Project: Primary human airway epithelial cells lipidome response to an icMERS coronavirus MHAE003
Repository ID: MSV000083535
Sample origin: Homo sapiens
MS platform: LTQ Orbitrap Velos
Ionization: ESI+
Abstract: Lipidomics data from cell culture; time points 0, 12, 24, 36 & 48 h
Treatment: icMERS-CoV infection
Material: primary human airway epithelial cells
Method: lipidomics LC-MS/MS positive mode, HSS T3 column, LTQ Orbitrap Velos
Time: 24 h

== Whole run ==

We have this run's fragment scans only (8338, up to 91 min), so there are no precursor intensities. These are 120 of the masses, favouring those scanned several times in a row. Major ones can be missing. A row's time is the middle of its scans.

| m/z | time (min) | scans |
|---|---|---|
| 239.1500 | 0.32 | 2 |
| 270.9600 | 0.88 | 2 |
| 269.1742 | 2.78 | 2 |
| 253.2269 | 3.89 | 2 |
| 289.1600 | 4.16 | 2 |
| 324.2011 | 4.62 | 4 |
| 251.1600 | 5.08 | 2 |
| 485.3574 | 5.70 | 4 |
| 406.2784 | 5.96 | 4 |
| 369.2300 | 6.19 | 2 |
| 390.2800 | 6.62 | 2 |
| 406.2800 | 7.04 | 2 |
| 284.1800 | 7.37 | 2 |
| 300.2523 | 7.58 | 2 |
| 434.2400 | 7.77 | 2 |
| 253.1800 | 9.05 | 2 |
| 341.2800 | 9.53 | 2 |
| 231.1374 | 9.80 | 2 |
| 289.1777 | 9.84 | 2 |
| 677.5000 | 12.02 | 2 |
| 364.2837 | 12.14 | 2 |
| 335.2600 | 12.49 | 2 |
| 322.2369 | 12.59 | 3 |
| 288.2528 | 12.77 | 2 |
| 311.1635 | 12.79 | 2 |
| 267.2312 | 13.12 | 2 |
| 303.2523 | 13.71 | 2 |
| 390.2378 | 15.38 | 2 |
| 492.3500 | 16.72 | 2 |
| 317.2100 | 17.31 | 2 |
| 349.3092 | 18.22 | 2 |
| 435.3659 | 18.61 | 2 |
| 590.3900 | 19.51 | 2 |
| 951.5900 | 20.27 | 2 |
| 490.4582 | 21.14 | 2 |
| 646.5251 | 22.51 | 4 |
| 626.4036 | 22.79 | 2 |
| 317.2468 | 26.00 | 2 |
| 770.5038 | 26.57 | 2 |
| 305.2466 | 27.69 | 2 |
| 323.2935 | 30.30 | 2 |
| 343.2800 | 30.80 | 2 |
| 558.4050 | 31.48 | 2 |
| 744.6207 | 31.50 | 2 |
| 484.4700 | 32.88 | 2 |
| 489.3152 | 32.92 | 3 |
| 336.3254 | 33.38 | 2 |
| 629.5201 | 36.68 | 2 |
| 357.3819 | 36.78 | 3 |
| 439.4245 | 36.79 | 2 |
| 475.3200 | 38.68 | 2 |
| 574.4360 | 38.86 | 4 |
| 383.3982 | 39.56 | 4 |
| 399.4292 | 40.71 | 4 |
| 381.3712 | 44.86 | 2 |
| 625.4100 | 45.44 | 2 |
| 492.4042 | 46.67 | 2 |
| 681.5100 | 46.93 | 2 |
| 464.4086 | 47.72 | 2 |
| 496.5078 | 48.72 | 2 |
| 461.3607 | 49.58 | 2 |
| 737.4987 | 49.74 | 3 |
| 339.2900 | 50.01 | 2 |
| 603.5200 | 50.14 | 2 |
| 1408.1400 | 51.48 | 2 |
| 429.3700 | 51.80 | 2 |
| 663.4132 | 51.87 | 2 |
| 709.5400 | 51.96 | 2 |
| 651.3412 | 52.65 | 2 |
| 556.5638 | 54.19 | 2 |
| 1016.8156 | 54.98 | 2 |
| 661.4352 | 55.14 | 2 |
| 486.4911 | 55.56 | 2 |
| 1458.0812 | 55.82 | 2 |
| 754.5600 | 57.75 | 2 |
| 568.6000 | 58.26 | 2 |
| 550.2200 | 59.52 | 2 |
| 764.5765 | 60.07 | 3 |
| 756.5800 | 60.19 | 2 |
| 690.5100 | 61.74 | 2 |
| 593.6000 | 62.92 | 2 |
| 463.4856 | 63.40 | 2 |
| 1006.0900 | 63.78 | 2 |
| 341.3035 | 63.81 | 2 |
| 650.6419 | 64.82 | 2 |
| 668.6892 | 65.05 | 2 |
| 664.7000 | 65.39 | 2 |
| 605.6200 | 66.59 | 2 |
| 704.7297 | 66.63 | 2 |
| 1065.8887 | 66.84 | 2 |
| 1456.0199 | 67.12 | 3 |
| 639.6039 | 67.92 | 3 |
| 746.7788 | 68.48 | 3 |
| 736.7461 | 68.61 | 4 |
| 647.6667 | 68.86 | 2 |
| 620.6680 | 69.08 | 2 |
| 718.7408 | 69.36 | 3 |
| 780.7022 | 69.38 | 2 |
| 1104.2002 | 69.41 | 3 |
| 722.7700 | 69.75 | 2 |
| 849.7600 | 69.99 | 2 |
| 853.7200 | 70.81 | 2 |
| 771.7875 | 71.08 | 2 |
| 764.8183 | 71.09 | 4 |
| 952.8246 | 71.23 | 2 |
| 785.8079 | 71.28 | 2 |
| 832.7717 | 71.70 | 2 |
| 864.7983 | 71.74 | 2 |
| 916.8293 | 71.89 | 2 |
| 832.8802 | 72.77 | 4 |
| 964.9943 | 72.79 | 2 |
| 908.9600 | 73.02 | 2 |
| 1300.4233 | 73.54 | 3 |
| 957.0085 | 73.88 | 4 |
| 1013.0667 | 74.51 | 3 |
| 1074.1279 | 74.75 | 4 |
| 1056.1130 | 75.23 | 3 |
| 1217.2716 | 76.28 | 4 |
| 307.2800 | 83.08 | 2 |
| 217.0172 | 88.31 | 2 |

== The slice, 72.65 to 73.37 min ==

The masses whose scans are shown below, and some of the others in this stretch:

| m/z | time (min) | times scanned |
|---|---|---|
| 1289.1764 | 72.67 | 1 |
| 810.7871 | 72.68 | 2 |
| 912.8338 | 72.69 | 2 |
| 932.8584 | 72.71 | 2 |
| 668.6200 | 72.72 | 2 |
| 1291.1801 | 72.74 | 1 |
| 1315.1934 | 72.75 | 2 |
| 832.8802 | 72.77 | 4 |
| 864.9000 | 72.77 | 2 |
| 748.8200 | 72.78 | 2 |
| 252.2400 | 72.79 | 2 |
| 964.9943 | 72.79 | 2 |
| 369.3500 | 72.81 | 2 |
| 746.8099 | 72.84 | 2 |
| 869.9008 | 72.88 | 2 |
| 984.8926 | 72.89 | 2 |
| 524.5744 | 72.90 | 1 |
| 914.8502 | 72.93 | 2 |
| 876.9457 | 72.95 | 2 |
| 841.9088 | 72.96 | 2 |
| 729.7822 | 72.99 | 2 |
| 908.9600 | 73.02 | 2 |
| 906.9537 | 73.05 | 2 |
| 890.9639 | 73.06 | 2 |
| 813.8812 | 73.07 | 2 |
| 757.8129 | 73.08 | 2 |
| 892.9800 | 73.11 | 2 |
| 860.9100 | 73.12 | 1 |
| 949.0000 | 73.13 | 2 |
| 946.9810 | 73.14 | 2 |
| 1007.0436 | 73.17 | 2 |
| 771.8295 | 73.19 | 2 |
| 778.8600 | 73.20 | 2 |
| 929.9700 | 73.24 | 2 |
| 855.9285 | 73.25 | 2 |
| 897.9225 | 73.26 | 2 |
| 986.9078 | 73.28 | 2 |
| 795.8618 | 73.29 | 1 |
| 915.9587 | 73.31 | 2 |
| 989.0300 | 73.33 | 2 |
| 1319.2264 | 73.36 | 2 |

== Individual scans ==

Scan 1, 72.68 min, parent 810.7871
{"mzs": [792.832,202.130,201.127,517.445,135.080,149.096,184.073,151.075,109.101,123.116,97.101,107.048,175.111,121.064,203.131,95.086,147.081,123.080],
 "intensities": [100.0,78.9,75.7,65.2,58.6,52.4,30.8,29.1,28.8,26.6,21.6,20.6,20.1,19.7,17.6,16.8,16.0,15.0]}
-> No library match. No formula scored well. Small ions: 123.116 C9H15+, 109.101 C8H13+, 97.101 C7H13+, 95.086 C7H11+.

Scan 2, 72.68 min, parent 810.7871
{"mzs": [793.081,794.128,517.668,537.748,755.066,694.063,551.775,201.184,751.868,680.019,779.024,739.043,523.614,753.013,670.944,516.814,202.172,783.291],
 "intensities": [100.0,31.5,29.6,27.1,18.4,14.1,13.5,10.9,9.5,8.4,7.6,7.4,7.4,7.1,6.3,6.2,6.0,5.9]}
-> Tentative composition C51H104NO5+.

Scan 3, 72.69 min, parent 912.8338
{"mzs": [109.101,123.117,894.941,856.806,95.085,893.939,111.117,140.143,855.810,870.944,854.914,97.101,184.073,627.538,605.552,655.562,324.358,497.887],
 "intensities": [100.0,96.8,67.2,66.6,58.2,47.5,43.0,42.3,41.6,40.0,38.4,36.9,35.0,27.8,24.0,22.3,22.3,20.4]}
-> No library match. No formula scored well. Small ions: 140.143 C9H18N+, 123.117 C9H15+, 111.117 C8H15+, 109.101 C8H13+, 95.085 C7H11+.

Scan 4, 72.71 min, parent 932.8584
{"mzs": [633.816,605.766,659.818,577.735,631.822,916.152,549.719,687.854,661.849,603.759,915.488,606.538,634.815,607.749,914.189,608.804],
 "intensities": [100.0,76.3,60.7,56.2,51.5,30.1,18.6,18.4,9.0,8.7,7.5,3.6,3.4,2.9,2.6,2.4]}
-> Tentative composition C59H114NO6+.

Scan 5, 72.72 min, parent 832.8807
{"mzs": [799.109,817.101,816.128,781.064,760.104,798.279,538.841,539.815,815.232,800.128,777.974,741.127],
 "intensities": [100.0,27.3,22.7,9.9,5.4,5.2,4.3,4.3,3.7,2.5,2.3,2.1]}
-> Tentative composition C56H114NO2+. This scan alone may not settle the call. Some main peaks are unassigned, so the spectrum may be mixed.

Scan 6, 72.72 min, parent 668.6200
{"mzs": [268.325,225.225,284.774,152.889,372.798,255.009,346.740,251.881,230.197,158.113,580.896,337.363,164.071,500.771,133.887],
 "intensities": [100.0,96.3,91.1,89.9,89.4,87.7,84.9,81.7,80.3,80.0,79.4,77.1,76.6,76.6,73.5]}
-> Tentative composition C41H82NO5+. This scan alone may not settle the call.

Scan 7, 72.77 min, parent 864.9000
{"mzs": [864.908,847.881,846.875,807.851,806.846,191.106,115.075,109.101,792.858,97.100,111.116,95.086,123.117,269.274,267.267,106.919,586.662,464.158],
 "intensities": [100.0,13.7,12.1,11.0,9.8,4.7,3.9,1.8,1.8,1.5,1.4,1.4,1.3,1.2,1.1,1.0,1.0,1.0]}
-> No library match. No formula scored well. Small ions: 123.117 C9H15+, 111.116 C8H15+, 109.101 C8H13+, 97.100 C7H13+, 95.086 C7H11+.

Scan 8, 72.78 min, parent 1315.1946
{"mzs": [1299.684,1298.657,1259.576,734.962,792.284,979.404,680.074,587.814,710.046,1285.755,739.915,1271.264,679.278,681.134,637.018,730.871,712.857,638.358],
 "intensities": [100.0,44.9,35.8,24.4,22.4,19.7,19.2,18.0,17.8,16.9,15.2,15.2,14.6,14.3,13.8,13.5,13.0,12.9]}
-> Tentative composition C90H156NO4+. Another ion of the same compound would help confirm this. Some main peaks are unassigned, so the spectrum may be mixed.

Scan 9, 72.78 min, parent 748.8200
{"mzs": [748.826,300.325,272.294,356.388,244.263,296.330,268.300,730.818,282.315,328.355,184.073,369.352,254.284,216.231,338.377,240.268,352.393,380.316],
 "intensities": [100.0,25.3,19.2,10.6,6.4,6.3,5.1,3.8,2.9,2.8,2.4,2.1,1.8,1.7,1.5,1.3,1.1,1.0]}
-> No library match. Formula candidates: C51H106NO+ 0.35.

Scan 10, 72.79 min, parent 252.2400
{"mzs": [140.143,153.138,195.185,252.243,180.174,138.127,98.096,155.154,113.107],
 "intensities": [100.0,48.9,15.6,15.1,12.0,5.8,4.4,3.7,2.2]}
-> Likely formula C15H29N3 ([M+H]+, ion C15H30N3+).

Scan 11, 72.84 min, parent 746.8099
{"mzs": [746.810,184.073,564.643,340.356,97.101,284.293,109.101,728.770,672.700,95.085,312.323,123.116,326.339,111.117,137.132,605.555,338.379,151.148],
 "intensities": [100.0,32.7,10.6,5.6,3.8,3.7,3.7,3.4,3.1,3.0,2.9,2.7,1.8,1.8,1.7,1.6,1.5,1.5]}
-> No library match. No formula scored well. Small ions: 123.116 C9H15+, 111.117 C8H15+, 109.101 C8H13+, 97.101 C7H13+, 95.085 C7H11+.

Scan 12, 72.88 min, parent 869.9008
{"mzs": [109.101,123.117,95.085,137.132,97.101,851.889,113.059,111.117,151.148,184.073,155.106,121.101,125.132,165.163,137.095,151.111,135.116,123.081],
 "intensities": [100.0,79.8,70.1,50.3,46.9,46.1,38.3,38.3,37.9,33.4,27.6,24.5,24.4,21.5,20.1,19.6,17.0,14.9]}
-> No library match. No formula scored well. Losses from the precursor: H2O to 851.889. Small ions: 137.132 C10H17+, 123.117 C9H15+, 109.101 C8H13+, 97.101 C7H13+, 95.085 C7H11+.

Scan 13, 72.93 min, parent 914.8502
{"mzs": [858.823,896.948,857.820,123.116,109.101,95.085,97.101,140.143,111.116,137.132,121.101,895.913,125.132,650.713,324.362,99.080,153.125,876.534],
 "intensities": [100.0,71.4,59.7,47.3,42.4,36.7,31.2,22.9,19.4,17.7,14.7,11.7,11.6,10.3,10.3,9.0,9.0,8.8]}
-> Tentative composition C59H112NO5+. This scan alone may not settle the call.
Candidates for C59H111NO5 [M+H]+, with the chance of each: CCCCCCC=CCC=CCCCCCCCC(=O)OCCCCCC=CCCCCCCCC(=O)NC(CO)C(O)CCCCCCCCCCCCCCCCCCCCCC: 0.05; CCCCCC=CCC=CCCCCCCCC(=O)OCCCCCCC=CCCCCCCCCCC(=O)NC(CO)C(O)CCCCCCCCCCCCCCCCCCCC: 0.04; CCCCCC=CCC=CCCCCCCCC(=O)OCCCCCCCCCC=CCCCCCCCC(=O)NC(CO)C(O)CCCCCCCCCCCCCCCCCCC: 0.04; CCCCCCC=CCC=CCCCCCCCC(=O)OCCCCCCCCCC=CCCCCCCCC(=O)NC(CO)C(O)CCCCCCCCCCCCCCCCCC: 0.04; CCCCCCC=CCC=CCCCCCCCC(=O)OCCCCCCC=CCCCCCCCCCC(=O)NC(CO)C(O)CCCCCCCCCCCCCCCCCCC: 0.03; something else: 0.80

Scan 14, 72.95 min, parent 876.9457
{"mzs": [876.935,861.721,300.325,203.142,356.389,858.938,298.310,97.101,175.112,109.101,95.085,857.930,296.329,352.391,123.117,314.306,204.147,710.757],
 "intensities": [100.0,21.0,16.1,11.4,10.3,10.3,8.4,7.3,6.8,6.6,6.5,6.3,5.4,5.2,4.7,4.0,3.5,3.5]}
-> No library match. No formula scored well. Losses from the precursor: H2O to 858.938. Small ions: 123.117 C9H15+, 109.101 C8H13+, 97.101 C7H13+, 95.085 C7H11+.

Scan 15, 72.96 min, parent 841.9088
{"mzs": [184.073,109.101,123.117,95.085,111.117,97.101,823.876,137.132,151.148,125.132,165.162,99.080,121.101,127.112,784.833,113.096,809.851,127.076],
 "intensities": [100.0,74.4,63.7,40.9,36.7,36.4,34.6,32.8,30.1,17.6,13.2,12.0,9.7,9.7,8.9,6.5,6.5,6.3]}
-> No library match. No formula scored well. Small ions: 123.117 C9H15+, 111.117 C8H15+, 109.101 C8H13+, 97.101 C7H13+, 95.085 C7H11+.

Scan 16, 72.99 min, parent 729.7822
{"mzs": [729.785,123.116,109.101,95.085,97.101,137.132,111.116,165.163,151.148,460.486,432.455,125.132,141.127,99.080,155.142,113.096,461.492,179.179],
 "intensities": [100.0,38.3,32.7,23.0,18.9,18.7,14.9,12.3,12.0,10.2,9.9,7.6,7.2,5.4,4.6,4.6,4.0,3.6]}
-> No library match. Formula candidates: C51H101O+ 0.57. Top candidate: [M+H]+ of C51H100O. Under C51H101O+: fragments: 123.116 C9H15+, 109.101 C8H13+.

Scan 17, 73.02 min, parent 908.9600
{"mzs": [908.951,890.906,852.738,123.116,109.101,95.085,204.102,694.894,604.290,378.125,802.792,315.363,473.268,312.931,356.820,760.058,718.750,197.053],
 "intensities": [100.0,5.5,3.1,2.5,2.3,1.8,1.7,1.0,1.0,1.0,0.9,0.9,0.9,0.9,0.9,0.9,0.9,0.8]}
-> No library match. No formula scored well. Small ions: 123.116 C9H15+, 109.101 C8H13+, 95.085 C7H11+.

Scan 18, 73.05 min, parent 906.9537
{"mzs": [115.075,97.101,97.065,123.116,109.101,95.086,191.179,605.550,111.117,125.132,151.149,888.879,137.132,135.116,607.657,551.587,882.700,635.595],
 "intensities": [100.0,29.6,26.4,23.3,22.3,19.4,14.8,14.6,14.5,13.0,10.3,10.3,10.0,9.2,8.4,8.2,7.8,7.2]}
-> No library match. No formula scored well. Small ions: 123.116 C9H15+, 111.117 C8H15+, 109.101 C8H13+, 97.101 C7H13+, 95.086 C7H11+.

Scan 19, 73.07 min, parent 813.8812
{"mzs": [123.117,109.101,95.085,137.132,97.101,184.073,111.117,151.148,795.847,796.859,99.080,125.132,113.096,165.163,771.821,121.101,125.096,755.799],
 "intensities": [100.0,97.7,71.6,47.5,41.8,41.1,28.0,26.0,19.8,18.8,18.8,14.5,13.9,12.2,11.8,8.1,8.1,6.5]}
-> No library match. No formula scored well. Losses from the precursor: NH3 to 796.859. Small ions: 137.132 C10H17+, 123.117 C9H15+, 109.101 C8H13+, 97.101 C7H13+, 95.085 C7H11+.

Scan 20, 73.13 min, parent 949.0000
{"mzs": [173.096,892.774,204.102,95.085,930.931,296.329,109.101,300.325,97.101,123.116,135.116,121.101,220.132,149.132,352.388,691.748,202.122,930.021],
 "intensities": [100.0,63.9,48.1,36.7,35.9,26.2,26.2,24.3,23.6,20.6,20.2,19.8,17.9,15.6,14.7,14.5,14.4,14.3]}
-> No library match. No formula scored well. Small ions: 135.116 C10H15+, 123.116 C9H15+, 109.101 C8H13+, 97.101 C7H13+, 95.085 C7H11+.

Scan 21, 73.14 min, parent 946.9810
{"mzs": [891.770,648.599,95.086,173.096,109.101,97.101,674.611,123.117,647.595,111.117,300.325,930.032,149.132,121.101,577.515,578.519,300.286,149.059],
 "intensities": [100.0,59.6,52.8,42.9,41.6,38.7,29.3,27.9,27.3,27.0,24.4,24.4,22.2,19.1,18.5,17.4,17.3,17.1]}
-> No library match. No formula scored well. Small ions: 123.117 C9H15+, 111.117 C8H15+, 109.101 C8H13+, 97.101 C7H13+, 95.086 C7H11+.

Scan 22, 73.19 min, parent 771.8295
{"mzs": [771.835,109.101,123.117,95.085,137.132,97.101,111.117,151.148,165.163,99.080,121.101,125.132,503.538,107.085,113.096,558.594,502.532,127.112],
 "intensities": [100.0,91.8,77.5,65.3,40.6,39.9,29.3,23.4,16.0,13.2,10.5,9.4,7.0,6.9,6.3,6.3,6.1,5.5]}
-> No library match. No formula scored well. Small ions: 137.132 C10H17+, 123.117 C9H15+, 109.101 C8H13+, 97.101 C7H13+, 95.085 C7H11+.

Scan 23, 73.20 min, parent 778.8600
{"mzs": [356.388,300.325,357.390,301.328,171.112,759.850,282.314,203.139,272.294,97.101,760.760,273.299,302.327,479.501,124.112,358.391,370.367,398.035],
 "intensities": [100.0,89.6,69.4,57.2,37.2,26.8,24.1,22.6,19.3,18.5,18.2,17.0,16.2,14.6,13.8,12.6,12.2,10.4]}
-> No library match. No formula scored well. Small ions: 124.112 C8H14N+, 97.101 C7H13+.

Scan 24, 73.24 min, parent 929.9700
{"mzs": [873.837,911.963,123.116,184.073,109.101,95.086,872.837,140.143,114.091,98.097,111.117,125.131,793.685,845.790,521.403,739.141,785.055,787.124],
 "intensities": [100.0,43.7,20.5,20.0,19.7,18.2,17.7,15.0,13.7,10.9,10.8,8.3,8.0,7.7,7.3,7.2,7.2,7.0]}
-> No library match. No formula scored well. Losses from the precursor: H2O to 911.963. Small ions: 140.143 C9H18N+, 123.116 C9H15+, 109.101 C8H13+, 98.097 C6H12N+, 95.086 C7H11+.

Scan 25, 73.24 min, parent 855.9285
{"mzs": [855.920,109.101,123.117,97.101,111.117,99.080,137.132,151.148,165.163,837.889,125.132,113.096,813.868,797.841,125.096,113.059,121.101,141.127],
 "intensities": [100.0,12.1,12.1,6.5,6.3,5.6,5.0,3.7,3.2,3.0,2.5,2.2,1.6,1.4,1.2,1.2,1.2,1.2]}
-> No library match. No formula scored well. Small ions: 137.132 C10H17+, 123.117 C9H15+, 111.117 C8H15+, 109.101 C8H13+, 97.101 C7H13+.

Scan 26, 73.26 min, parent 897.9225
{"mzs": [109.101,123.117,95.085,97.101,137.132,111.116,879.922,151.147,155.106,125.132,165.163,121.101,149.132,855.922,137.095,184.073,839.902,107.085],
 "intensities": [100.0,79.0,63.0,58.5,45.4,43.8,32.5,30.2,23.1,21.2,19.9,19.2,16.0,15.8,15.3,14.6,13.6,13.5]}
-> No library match. No formula scored well. Small ions: 137.132 C10H17+, 123.117 C9H15+, 109.101 C8H13+, 97.101 C7H13+, 95.085 C7H11+.

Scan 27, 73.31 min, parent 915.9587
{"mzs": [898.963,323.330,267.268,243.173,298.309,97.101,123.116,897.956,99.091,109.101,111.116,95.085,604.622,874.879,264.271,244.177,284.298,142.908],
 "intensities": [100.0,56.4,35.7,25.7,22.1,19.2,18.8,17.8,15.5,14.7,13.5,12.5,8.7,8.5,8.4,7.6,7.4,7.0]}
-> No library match. No formula scored well. Small ions: 123.116 C9H15+, 111.116 C8H15+, 109.101 C8H13+, 99.091 C5H11N2+, 97.101 C7H13+.

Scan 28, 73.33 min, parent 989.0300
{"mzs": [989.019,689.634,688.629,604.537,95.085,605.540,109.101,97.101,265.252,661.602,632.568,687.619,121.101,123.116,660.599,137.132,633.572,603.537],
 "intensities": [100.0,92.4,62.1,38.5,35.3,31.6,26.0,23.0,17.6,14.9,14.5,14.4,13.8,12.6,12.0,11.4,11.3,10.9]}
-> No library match. No formula scored well. Small ions: 123.116 C9H15+, 121.101 C9H13+, 109.101 C8H13+, 97.101 C7H13+, 95.085 C7H11+.

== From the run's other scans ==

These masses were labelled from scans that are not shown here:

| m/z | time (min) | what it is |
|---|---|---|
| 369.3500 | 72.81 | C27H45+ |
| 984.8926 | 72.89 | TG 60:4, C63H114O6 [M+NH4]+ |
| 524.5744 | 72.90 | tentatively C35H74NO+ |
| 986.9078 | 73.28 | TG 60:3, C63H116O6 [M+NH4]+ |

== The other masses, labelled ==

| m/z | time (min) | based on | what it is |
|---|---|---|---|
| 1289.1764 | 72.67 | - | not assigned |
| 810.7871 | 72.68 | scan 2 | tentatively C51H104NO5+ |
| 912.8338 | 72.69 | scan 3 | not assigned |
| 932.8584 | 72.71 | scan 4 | tentatively C59H114NO6+ |
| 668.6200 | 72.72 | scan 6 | tentatively C41H82NO5+ |
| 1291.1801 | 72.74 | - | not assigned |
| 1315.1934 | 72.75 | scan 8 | tentatively C90H156NO4+ (the spectrum may be mixed) |
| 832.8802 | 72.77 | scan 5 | tentatively C56H114NO2+ (the spectrum may be mixed) |
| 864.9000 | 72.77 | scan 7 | not assigned |
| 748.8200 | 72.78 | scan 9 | not assigned |
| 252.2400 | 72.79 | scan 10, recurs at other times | probably C15H29N3 [M+H]+ (perhaps background, or a peak's tail) |
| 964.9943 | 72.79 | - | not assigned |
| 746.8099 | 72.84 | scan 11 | not assigned |
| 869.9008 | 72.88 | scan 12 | not assigned |
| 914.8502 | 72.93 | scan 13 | tentatively C59H112NO5+ |
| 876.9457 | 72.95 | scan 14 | not assigned |
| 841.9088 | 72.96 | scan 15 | not assigned |
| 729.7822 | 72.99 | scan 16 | not assigned |
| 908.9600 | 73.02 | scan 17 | not assigned |
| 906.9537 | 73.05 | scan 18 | not assigned |
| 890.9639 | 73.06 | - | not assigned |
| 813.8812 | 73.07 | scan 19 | not assigned |
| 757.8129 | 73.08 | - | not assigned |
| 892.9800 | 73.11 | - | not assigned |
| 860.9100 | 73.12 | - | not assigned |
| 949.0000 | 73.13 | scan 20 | not assigned |
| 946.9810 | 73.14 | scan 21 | not assigned |
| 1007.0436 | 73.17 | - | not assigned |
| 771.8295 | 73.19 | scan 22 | not assigned |
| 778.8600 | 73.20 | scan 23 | not assigned |
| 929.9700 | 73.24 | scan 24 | not assigned |
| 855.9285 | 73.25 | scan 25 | not assigned |
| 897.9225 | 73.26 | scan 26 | not assigned |
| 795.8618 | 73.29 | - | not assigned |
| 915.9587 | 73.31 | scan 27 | not assigned |
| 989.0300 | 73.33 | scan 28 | not assigned |
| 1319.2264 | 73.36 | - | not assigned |